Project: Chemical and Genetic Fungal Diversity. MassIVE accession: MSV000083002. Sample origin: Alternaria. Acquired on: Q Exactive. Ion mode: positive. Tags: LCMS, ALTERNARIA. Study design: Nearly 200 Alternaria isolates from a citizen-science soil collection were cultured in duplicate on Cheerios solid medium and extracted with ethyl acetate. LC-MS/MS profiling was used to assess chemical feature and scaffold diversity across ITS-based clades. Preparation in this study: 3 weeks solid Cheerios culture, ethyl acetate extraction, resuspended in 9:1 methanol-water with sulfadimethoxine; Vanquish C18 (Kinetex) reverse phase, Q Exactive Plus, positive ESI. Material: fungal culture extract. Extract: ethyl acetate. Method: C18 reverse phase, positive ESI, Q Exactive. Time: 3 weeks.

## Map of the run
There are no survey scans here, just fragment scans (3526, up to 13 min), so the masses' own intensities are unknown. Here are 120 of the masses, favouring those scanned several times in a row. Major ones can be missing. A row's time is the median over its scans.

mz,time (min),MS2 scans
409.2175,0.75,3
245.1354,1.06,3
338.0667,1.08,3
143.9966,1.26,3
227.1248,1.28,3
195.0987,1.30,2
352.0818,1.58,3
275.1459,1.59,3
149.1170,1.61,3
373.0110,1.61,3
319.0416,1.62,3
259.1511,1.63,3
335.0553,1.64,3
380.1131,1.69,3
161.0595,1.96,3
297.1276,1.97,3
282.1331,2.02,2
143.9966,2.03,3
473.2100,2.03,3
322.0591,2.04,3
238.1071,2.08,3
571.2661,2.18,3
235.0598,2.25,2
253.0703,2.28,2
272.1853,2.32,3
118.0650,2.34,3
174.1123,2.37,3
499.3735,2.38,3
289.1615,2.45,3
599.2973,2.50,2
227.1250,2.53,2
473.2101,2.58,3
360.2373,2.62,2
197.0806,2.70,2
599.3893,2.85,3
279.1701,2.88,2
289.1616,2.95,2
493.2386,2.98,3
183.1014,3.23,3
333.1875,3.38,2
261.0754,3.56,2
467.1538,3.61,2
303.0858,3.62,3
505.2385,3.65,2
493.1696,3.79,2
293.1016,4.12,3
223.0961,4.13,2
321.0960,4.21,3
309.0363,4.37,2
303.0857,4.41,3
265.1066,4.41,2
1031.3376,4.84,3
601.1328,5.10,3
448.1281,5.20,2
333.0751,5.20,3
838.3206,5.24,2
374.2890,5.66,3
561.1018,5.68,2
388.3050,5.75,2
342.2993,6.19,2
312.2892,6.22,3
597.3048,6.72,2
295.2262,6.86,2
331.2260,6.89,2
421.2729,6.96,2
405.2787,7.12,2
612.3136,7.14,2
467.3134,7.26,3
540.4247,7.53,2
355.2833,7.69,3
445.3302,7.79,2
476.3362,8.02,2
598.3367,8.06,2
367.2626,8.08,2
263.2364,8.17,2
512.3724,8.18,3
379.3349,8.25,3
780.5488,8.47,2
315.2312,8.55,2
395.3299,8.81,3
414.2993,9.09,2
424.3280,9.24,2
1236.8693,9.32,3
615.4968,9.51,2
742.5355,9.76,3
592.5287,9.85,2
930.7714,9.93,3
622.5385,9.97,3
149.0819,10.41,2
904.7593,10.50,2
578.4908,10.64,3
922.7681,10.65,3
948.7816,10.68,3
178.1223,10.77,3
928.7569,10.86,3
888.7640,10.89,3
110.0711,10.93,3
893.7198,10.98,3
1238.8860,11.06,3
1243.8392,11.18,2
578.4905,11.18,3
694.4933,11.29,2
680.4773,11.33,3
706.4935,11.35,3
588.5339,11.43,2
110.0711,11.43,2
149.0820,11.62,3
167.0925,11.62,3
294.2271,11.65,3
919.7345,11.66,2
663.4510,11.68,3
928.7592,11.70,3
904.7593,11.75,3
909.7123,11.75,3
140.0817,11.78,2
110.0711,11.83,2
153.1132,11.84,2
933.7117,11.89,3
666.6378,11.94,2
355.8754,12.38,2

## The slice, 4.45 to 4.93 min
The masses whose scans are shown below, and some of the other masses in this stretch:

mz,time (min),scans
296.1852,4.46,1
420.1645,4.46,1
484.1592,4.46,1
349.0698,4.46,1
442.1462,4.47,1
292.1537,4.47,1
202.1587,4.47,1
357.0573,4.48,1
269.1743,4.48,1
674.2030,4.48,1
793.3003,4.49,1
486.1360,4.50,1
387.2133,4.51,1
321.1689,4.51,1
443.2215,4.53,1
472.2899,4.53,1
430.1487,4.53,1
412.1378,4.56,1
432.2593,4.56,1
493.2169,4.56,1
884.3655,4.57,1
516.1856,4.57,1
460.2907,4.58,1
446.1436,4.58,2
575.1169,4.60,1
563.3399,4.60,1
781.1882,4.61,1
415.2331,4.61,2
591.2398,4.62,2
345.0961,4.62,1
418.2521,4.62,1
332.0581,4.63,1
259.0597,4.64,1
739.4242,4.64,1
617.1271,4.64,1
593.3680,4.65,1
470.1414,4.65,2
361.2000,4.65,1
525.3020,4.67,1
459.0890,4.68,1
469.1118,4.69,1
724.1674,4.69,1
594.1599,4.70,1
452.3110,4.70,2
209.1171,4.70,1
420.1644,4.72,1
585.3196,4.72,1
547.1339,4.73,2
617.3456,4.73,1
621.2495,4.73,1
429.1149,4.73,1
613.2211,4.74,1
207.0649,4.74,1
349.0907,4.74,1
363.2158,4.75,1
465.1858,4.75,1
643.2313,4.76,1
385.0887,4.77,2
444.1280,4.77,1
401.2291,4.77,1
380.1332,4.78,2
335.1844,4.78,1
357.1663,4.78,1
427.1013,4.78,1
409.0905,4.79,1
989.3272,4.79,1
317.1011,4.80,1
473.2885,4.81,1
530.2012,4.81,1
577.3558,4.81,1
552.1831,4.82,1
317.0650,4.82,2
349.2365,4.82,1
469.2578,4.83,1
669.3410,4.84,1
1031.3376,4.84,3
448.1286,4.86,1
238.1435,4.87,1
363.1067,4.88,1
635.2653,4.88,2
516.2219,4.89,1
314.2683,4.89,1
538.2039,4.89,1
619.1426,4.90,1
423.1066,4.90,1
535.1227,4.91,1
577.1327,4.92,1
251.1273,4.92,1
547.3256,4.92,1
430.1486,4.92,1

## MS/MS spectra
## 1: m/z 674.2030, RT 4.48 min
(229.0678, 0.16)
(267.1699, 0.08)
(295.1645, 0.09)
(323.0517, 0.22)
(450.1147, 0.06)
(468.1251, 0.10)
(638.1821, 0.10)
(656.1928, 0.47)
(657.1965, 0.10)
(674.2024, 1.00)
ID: C26H31F3N7O11+ fits the precursor's mass; [M+H]+ of C26H30F3N7O11. Structure not assigned.
Assigned peaks: 674.2024 C26H31F3N7O11+ precursor; 656.1928 C26H29F3N7O10+; 638.1821 C26H27F3N7O9+; 295.1645 C15H23N2O4+; 267.1699 C14H23N2O3+

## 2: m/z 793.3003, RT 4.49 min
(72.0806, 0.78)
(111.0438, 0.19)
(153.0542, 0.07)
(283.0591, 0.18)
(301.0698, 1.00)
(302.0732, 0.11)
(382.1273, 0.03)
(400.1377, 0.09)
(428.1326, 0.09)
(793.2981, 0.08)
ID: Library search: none. No formula scored well. Fragments with one fitting formula: 153.0542 C8H9O3+, 111.0438 C6H7O2+, 72.0806 C4H10N+.

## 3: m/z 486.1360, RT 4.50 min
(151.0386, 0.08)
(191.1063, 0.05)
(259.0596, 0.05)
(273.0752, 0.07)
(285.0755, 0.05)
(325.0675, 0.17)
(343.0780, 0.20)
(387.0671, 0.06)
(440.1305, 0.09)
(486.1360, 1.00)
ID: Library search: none. No formula scored well. Precursor loses CH2O2 to 440.1305.

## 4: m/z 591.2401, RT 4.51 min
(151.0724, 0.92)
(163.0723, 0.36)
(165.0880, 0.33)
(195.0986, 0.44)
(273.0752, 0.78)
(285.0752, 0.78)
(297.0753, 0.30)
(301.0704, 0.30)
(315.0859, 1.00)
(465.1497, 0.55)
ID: Tentative composition C28H40NaO12+.
Assigned peaks: 315.0859 C17H15O6+; 301.0704 C16H13O6+; 297.0753 C17H13O5+; 285.0752 C16H13O5+; 273.0752 C15H13O5+; 195.0986 C9H16NaO3+; 165.0880 C8H14NaO2+; 163.0723 C8H12NaO2+; 151.0724 C7H12NaO2+

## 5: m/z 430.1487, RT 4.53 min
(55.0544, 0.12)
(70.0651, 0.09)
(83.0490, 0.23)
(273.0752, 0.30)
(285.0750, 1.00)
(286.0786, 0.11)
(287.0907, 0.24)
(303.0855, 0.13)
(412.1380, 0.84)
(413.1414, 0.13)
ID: Likely formula C22H23NO8 ([M+H]+, ion C22H24NO8+).
Assigned peaks: 412.1380 C22H22NO7+; 303.0855 C16H15O6+; 287.0907 C16H15O5+; 285.0750 C16H13O5+; 273.0752 C15H13O5+; 83.0490 C5H7O+; 70.0651 C4H8N+; 55.0544 C4H7+

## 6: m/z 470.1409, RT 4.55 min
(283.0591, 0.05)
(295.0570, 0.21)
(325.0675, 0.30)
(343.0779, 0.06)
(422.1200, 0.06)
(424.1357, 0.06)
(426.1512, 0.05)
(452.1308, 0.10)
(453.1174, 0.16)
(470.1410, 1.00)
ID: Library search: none. No formula scored well. Precursor loses H2O to 452.1308, CO2 to 426.1512, CH2O2 to 424.1357.

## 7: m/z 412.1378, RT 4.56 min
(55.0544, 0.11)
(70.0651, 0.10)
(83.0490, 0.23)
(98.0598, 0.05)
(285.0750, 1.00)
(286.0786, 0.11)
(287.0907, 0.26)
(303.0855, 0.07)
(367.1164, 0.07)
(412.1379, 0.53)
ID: Elutes with scan 5, and together they fit one molecule, C22H23NO8, as [M+H]+ there and [M+H-H2O]+ here. The ion is then C22H22NO7+.
Assigned peaks: 412.1379 C22H22NO7+ precursor; 367.1164 C21H19O6+; 303.0855 C16H15O6+; 287.0907 C16H15O5+; 285.0750 C16H13O5+; 98.0598 C5H8NO+; 83.0490 C5H7O+; 70.0651 C4H8N+; 55.0544 C4H7+

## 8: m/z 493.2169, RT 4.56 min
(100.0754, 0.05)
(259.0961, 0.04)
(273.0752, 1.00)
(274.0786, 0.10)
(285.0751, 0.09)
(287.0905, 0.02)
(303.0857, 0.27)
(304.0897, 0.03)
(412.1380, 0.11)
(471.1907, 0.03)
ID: Likely formula C24H29NO9 ([M+NH4]+, ion C24H33N2O9+).
Assigned peaks: 412.1380 C22H22NO7+; 303.0857 C16H15O6+; 285.0751 C16H13O5+; 273.0752 C15H13O5+; 100.0754 C5H10NO+

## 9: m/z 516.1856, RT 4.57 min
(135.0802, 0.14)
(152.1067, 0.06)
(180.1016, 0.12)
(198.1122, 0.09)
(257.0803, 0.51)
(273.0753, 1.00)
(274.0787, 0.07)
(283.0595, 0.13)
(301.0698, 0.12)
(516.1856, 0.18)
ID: Tentative composition C26H30NO10+.
Candidates for C26H26O10 [M+NH4]+, with the chance of each: Phylloflavan, O=C(CC(O)CCc1ccc(O)c(O)c1)OC1Cc2c(O)cc(O)cc2OC1c1ccc(O)c(O)c1 (0.31); something else (0.69)
Assigned peaks: 516.1856 C26H30NO10+ precursor; 301.0698 C16H13O6+; 283.0595 C16H11O5+; 273.0753 C15H13O5+; 257.0803 C15H13O4+; 198.1122 C10H16NO3+; 180.1016 C10H14NO2+; 152.1067 C9H14NO+; 135.0802 C9H11O+

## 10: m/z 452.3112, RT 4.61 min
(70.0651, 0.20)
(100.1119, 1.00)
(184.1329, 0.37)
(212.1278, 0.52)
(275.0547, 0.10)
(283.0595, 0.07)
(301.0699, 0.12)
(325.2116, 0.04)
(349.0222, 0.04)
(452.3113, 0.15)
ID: Likely formula C24H41N3O5 ([M+H]+, ion C24H42N3O5+). Class: Peptidomimetics.
Assigned peaks: 452.3113 C24H42N3O5+ precursor; 325.2116 C17H29N2O4+; 212.1278 C11H18NO3+; 184.1329 C10H18NO2+; 100.1119 C6H14N+; 70.0651 C4H8N+

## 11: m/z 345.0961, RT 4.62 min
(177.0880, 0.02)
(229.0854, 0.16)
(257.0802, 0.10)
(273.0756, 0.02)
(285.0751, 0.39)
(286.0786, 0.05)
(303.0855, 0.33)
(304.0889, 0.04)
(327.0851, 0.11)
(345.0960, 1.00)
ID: Ion formula C18H17O7+; adduct and structure open.
Assigned peaks: 345.0960 C18H17O7+ precursor; 327.0851 C18H15O6+; 303.0855 C16H15O6+; 285.0751 C16H13O5+; 273.0756 C15H13O5+; 257.0802 C15H13O4+; 229.0854 C14H13O3+

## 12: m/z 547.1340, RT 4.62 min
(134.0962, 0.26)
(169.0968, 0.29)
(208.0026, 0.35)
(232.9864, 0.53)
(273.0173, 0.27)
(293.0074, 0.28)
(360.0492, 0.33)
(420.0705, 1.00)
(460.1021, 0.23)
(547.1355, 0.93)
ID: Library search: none. Tentative formulas, best first: C20H27N4O12S+ 0.10. Fragments with one fitting formula: 169.0968 C8H13N2O2+, 134.0962 C9H12N+.

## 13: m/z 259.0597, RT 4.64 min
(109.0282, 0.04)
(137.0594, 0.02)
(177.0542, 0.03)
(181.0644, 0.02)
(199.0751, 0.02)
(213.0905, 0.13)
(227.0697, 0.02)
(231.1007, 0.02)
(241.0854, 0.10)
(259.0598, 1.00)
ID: Tentative composition C14H11O5+. Possibly formed in the source.

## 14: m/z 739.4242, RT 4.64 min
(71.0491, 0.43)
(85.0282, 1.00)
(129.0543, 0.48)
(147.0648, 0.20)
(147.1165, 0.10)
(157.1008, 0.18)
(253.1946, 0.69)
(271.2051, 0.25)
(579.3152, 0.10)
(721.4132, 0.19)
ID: [M+H]+ of C39H62O13; a weak lead is CC1OC(OC2C(OC3CCC4(C)C(=CCC5C4CCC4(C)C5CC5OC6(CCC(CO)CO6)C(C)C54)C3)OC(CO)C(O)C2O)C(O)C(O)C1O or something close to it. Class: Steroids and steroid derivatives.
Assigned peaks: 721.4132 C39H61O12+; 579.3152 C31H47O10+; 271.2051 C19H27O+; 253.1946 C19H25+; 157.1008 C12H13+; 147.1165 C11H15+; 147.0648 C6H11O4+; 129.0543 C6H9O3+; 85.0282 C4H5O2+; 71.0491 C4H7O+

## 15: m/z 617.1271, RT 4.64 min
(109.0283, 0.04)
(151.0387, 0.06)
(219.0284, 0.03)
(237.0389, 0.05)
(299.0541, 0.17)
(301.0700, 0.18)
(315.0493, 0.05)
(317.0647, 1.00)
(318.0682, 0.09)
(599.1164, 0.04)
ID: Tentative composition C30H26NaO13+. This ion alone may not settle the call.
Assigned peaks: 599.1164 C30H24NaO12+; 317.0647 C16H13O7+; 315.0493 C16H11O7+; 301.0700 C16H13O6+; 299.0541 C16H11O6+; 237.0389 C11H9O6+; 151.0387 C8H7O3+; 109.0283 C6H5O2+

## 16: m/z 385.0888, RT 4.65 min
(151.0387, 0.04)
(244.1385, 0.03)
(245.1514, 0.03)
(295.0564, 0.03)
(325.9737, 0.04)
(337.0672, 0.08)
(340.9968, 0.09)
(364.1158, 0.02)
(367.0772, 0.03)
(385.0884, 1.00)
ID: Tentative composition C18H18NaO8+.
Assigned peaks: 385.0884 C18H18NaO8+ precursor; 367.0772 C18H16NaO7+; 337.0672 C17H14NaO6+; 295.0564 C15H12NaO5+; 151.0387 C8H7O3+

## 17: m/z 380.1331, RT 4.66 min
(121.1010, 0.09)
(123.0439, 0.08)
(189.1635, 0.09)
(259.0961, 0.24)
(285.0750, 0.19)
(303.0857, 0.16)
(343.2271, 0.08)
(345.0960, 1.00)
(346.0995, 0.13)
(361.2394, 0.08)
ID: Tentative composition C18H22NO8+.
Assigned peaks: 345.0960 C18H17O7+; 303.0857 C16H15O6+; 285.0750 C16H13O5+; 259.0961 C15H15O4+; 123.0439 C7H7O2+; 121.1010 C9H13+

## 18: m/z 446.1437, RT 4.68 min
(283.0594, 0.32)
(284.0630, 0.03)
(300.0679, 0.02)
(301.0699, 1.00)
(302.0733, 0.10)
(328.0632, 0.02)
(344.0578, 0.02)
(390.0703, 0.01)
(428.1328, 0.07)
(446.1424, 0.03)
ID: Tentative composition C22H24NO9+.
Assigned peaks: 446.1424 C22H24NO9+ precursor; 428.1328 C22H22NO8+; 301.0699 C16H13O6+; 283.0594 C16H11O5+

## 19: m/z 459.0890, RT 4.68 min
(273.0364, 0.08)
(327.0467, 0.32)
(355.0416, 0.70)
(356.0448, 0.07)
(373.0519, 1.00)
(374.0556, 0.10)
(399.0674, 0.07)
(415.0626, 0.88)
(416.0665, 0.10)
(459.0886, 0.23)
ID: Tentative composition C20H20NaO11+.
Assigned peaks: 459.0886 C20H20NaO11+ precursor; 415.0626 C18H16NaO10+; 399.0674 C18H16NaO9+; 373.0519 C16H14NaO9+; 355.0416 C16H12NaO8+; 327.0467 C15H12NaO7+; 273.0364 C12H10NaO6+

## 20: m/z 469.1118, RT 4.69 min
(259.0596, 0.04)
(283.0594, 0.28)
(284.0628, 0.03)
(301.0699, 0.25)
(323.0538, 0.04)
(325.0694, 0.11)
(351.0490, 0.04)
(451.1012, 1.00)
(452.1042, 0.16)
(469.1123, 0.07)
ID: Ion formula C24H21O10+; adduct and structure open.
Assigned peaks: 469.1123 C24H21O10+ precursor; 451.1012 C24H19O9+; 351.0490 C19H11O7+; 325.0694 C18H13O6+; 301.0699 C16H13O6+; 283.0594 C16H11O5+

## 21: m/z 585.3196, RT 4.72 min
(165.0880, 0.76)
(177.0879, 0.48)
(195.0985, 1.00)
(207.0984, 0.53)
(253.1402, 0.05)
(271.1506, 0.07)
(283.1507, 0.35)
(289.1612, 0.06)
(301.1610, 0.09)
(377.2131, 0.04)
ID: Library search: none. No formula scored well.

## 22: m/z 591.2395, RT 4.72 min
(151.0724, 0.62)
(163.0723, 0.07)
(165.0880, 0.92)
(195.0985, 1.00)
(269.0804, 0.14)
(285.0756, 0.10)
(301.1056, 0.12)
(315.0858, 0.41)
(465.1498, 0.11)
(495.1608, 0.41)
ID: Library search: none. Tentative formulas, best first: C28H40NaO12+ 0.26.

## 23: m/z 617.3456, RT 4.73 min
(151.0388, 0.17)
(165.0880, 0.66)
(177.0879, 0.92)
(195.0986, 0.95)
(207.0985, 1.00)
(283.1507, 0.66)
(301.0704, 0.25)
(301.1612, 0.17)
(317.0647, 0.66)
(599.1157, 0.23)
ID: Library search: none. No formula scored well.

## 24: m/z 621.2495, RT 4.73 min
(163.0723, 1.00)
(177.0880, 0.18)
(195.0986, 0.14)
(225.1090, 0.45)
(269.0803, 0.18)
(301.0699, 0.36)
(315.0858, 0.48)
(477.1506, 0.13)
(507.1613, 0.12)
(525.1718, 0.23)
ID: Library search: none. Tentative formulas, best first: C29H42NaO13+ 0.10.

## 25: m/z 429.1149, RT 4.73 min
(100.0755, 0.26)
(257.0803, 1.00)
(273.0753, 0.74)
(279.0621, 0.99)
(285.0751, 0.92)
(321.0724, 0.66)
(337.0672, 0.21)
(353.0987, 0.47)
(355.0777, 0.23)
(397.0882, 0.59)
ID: Tentative composition C20H22NaO9+.
Assigned peaks: 397.0882 C19H18NaO8+; 355.0777 C17H16NaO7+; 353.0987 C18H18NaO6+; 337.0672 C17H14NaO6+; 321.0724 C17H14NaO5+; 285.0751 C16H13O5+; 279.0621 C15H12NaO4+; 273.0753 C15H13O5+; 257.0803 C15H13O4+

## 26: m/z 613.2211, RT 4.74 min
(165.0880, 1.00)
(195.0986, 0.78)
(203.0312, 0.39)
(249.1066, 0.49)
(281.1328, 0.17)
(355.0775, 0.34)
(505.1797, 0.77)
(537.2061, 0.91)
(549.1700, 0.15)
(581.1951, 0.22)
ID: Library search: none. No formula scored well. Precursor loses CH4O to 581.1951.

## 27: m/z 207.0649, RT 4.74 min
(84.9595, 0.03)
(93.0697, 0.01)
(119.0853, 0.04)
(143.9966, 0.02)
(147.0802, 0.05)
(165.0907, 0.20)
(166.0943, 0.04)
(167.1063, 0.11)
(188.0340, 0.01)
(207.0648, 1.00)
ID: Tentative composition C11H11O4+. Possibly formed in the source.

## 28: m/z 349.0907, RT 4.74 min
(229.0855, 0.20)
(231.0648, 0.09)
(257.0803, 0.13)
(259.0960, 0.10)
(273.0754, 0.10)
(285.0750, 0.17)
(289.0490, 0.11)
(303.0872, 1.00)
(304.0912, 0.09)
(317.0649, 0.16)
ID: Likely formula C17H16O8 ([M+H]+, ion C17H17O8+).

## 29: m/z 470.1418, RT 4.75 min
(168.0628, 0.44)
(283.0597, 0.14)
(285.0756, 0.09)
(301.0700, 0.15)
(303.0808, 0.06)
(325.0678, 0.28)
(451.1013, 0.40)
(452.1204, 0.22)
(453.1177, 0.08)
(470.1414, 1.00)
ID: Tentative composition C22H25NNaO9+. This ion alone may not settle the call.
Assigned peaks: 470.1414 C22H25NNaO9+ precursor; 325.0678 C16H14NaO6+; 301.0700 C16H13O6+; 285.0756 C16H13O5+; 283.0597 C16H11O5+; 168.0628 C6H11NNaO3+

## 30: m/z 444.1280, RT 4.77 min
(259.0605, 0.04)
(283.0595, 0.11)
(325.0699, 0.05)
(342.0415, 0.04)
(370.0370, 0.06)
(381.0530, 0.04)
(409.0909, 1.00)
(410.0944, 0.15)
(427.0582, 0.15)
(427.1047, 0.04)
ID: Likely formula C22H18O9 ([M+NH4]+, ion C22H22NO9+).
Assigned peaks: 409.0909 C22H17O8+; 325.0699 C18H13O6+; 283.0595 C16H11O5+; 259.0605 C14H11O5+

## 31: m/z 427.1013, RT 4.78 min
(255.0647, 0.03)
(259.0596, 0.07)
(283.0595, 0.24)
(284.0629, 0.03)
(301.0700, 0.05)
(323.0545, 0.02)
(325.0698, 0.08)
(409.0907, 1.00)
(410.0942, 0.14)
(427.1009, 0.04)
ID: Elutes with scan 30, and the two masses fit one molecule, C22H18O9, as [M+NH4]+ there and [M+H]+ here. The ion is then C22H19O9+.
Assigned peaks: 427.1009 C22H19O9+ precursor; 409.0907 C22H17O8+; 325.0698 C18H13O6+; 301.0700 C16H13O6+; 283.0595 C16H11O5+; 259.0596 C14H11O5+

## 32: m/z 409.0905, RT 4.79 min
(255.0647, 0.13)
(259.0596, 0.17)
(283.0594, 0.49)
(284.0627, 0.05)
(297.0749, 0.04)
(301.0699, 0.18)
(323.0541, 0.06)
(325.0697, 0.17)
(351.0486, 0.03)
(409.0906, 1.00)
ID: Comes out with scan 30, and the two masses fit one molecule, C22H18O9, as [M+NH4]+ there and [M+H-H2O]+ here. So this ion is probably C22H17O8+.
Assigned peaks: 409.0906 C22H17O8+ precursor; 351.0486 C19H11O7+; 325.0697 C18H13O6+; 323.0541 C18H11O6+; 301.0699 C16H13O6+; 297.0749 C17H13O5+; 283.0594 C16H11O5+; 259.0596 C14H11O5+; 255.0647 C15H11O4+

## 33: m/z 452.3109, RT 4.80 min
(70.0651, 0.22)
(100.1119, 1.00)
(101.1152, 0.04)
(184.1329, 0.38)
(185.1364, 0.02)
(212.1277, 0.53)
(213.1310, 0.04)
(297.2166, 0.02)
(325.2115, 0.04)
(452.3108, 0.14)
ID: Likely formula C24H41N3O5 ([M+H]+, ion C24H42N3O5+). Class: Peptidomimetics.
Assigned peaks: 452.3108 C24H42N3O5+ precursor; 212.1277 C11H18NO3+; 184.1329 C10H18NO2+; 100.1119 C6H14N+; 70.0651 C4H8N+

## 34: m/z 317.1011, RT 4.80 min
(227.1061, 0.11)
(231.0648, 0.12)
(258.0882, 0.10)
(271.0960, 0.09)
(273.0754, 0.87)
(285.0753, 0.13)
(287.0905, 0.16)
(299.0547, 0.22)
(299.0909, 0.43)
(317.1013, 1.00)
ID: Likely formula C17H16O6 ([M+H]+, ion C17H17O6+).
Assigned peaks: 317.1013 C17H17O6+ precursor; 299.0909 C17H15O5+; 287.0905 C16H15O5+; 285.0753 C16H13O5+; 273.0754 C15H13O5+; 271.0960 C16H15O4+; 258.0882 C15H14O4+•; 231.0648 C13H11O4+; 227.1061 C15H15O2+

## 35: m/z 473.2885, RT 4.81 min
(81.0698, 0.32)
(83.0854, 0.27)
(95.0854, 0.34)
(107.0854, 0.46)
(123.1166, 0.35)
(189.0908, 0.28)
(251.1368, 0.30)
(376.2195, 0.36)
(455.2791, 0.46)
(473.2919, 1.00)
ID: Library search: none. No formula scored well. Precursor loses H2O to 455.2791. Fragments with one fitting formula: 123.1166 C9H15+, 107.0854 C8H11+, 95.0854 C7H11+, 83.0854 C6H11+, 81.0698 C6H9+.

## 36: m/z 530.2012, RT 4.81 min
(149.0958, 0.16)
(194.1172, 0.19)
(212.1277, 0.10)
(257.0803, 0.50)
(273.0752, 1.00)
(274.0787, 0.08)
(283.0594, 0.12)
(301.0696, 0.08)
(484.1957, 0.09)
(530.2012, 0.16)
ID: Ion formula C27H32NO10+; adduct and structure open.
Assigned peaks: 530.2012 C27H32NO10+ precursor; 484.1957 C26H30NO8+; 301.0696 C16H13O6+; 283.0594 C16H11O5+; 273.0752 C15H13O5+; 257.0803 C15H13O4+; 212.1277 C11H18NO3+; 194.1172 C11H16NO2+; 149.0958 C10H13O+

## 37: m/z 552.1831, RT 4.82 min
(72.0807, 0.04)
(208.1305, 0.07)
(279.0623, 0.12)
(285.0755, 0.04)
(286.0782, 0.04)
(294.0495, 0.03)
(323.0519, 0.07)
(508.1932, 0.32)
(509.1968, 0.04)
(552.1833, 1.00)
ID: Likely formula C27H31NO10 ([M+Na]+, ion C27H31NNaO10+).
Assigned peaks: 552.1833 C27H31NNaO10+ precursor; 508.1932 C26H31NNaO8+; 323.0519 C16H12NaO6+; 285.0755 C16H13O5+; 279.0623 C15H12NaO4+; 208.1305 C10H19NNaO2+; 72.0807 C4H10N+

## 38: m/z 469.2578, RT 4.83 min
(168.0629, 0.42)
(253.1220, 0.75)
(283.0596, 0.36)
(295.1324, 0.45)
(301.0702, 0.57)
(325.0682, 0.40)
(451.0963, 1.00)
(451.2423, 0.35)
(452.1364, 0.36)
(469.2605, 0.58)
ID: Tentative composition C28H37O6+.
Assigned peaks: 469.2605 C28H37O6+ precursor; 301.0702 C16H13O6+; 295.1324 C19H19O3+; 283.0596 C16H11O5+; 253.1220 C17H17O2+

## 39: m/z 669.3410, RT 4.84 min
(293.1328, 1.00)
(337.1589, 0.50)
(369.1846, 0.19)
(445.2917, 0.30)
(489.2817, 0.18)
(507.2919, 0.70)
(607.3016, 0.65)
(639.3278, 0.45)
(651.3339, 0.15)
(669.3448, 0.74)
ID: Formula C32H42F2N10O4 ([M+H]+), rings plus double bonds: 16. No structure assigned.
Assigned peaks: 669.3448 C32H43F2N10O4+ precursor; 651.3339 C32H41F2N10O3+; 607.3016 C30H38FN9O4+•

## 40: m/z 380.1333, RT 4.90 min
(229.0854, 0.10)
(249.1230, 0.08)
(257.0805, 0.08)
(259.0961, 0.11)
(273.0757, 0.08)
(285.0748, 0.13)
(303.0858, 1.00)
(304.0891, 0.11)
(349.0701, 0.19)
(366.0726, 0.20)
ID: Tentative composition C18H22NO8+.
Assigned peaks: 303.0858 C16H15O6+; 285.0748 C16H13O5+; 273.0757 C15H13O5+; 259.0961 C15H15O4+; 257.0805 C15H13O4+; 229.0854 C14H13O3+

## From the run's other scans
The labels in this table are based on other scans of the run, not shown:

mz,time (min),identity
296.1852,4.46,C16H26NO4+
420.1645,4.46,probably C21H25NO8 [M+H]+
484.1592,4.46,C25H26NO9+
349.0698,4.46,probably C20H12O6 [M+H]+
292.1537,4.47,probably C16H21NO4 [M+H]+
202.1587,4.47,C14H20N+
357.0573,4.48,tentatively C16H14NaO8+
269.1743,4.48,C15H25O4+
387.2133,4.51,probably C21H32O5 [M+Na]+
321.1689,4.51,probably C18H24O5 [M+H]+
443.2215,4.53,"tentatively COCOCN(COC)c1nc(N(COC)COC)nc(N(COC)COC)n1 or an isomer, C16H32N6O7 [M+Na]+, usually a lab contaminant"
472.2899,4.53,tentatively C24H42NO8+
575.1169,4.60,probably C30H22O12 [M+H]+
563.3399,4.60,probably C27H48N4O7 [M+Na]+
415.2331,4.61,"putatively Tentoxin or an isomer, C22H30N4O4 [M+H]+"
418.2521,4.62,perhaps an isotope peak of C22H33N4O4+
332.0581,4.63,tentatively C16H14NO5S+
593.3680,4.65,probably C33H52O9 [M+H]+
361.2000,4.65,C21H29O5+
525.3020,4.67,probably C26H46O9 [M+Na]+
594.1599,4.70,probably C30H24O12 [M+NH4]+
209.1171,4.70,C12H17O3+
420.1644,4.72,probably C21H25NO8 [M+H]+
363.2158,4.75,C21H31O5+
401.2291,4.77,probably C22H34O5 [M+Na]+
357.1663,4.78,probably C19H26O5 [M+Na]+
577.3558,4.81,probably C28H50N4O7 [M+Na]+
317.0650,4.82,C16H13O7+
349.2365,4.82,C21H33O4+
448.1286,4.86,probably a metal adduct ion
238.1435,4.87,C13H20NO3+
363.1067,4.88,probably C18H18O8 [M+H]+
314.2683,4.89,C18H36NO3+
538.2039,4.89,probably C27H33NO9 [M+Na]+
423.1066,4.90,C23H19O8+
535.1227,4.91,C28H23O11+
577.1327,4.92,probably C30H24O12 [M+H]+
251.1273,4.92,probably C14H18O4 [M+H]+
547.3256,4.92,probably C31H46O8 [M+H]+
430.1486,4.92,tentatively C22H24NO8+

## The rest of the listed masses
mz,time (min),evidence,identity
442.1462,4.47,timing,probably [M+Na]+ of the molecule that gives 420.1645 (C21H25NO8)
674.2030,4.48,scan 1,probably C26H30F3N7O11 [M+H]+
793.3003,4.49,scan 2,unassigned
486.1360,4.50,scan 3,unassigned
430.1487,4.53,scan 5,probably C22H23NO8 [M+H]+
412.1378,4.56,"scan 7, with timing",probably [M+H-H2O]+ of the molecule that gives 430.1487 (C22H23NO8)
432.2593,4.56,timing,probably [M+NH4]+ of the molecule that gives 415.2331 (putatively Tentoxin or an isomer)
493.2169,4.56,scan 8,probably C24H29NO9 [M+NH4]+
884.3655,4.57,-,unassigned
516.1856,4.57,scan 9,tentatively C26H30NO10+
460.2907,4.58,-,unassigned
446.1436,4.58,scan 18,tentatively C22H24NO9+
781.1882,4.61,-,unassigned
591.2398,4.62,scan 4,tentatively C28H40NaO12+
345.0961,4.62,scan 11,C18H17O7+
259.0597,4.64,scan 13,tentatively C14H11O5+
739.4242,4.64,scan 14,"tentatively CC1OC(OC2C(OC3CCC4(C)C(=CCC5C4CCC4(C)C5CC5OC6(CCC(CO)CO6)C(C)C54)C3)OC(CO)C(O)C2O)C(O)C(O)C1O or an isomer, C39H62O13 [M+H]+"
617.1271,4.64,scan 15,tentatively C30H26NaO13+
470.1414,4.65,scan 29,tentatively C22H25NNaO9+
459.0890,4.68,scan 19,tentatively C20H20NaO11+
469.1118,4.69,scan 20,C24H21O10+
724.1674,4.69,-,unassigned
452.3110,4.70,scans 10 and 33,probably C24H41N3O5 [M+H]+
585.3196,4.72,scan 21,unassigned
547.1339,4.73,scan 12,unassigned
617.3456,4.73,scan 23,unassigned
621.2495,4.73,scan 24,unassigned
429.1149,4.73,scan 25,tentatively C20H22NaO9+
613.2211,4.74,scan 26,unassigned
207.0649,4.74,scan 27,tentatively C11H11O4+
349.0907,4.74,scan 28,probably C17H16O8 [M+H]+
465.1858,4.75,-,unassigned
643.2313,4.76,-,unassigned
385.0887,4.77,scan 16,tentatively C18H18NaO8+
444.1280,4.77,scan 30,probably C22H18O9 [M+NH4]+
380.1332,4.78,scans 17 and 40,tentatively C18H22NO8+
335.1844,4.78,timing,probably [M+H]+ of the molecule that gives 357.1663 (C19H26O5)
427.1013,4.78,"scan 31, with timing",probably [M+H]+ of the molecule that gives 444.1280 (C22H18O9)
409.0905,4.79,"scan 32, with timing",probably [M+H-H2O]+ of the molecule that gives 444.1280 (C22H18O9)
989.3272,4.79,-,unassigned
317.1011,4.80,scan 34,probably C17H16O6 [M+H]+
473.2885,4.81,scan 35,unassigned
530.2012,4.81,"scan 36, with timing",probably [M+H]+ of the molecule that gives 552.1831 (C27H31NO10)
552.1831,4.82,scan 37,probably C27H31NO10 [M+Na]+
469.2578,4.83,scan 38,tentatively C28H37O6+
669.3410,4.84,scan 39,probably C32H42F2N10O4 [M+H]+
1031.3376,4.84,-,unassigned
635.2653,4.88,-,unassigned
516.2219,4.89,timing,probably [M+H]+ of the molecule that gives 538.2039 (C27H33NO9)
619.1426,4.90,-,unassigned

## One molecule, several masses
- At 4.46 min, 2 masses probably come from one molecule, C21H25NO8: 420.1645 [M+H]+ and 442.1462 [M+Na]+.
- At 4.53 min, 2 masses probably come from one molecule, C22H23NO8: 430.1487 [M+H]+ and 412.1378 [M+H-H2O]+.
- At 4.61 min, 2 masses probably come from one molecule, putatively Tentoxin or an isomer (C22H30N4O4): 415.2331 [M+H]+ and 432.2593 [M+NH4]+.
- At 4.77 min, 3 masses probably come from one molecule, C22H18O9: 444.1280 [M+NH4]+, 427.1013 [M+H]+ and 409.0905 [M+H-H2O]+.
- At 4.78 min, 2 masses probably come from one molecule, C19H26O5: 357.1663 [M+Na]+ and 335.1844 [M+H]+.
- At 4.82 min, 2 masses probably come from one molecule, C27H31NO10: 552.1831 [M+Na]+ and 530.2012 [M+H]+.
- At 4.89 min, 2 masses probably come from one molecule, C27H33NO9: 538.2039 [M+Na]+ and 516.2219 [M+H]+.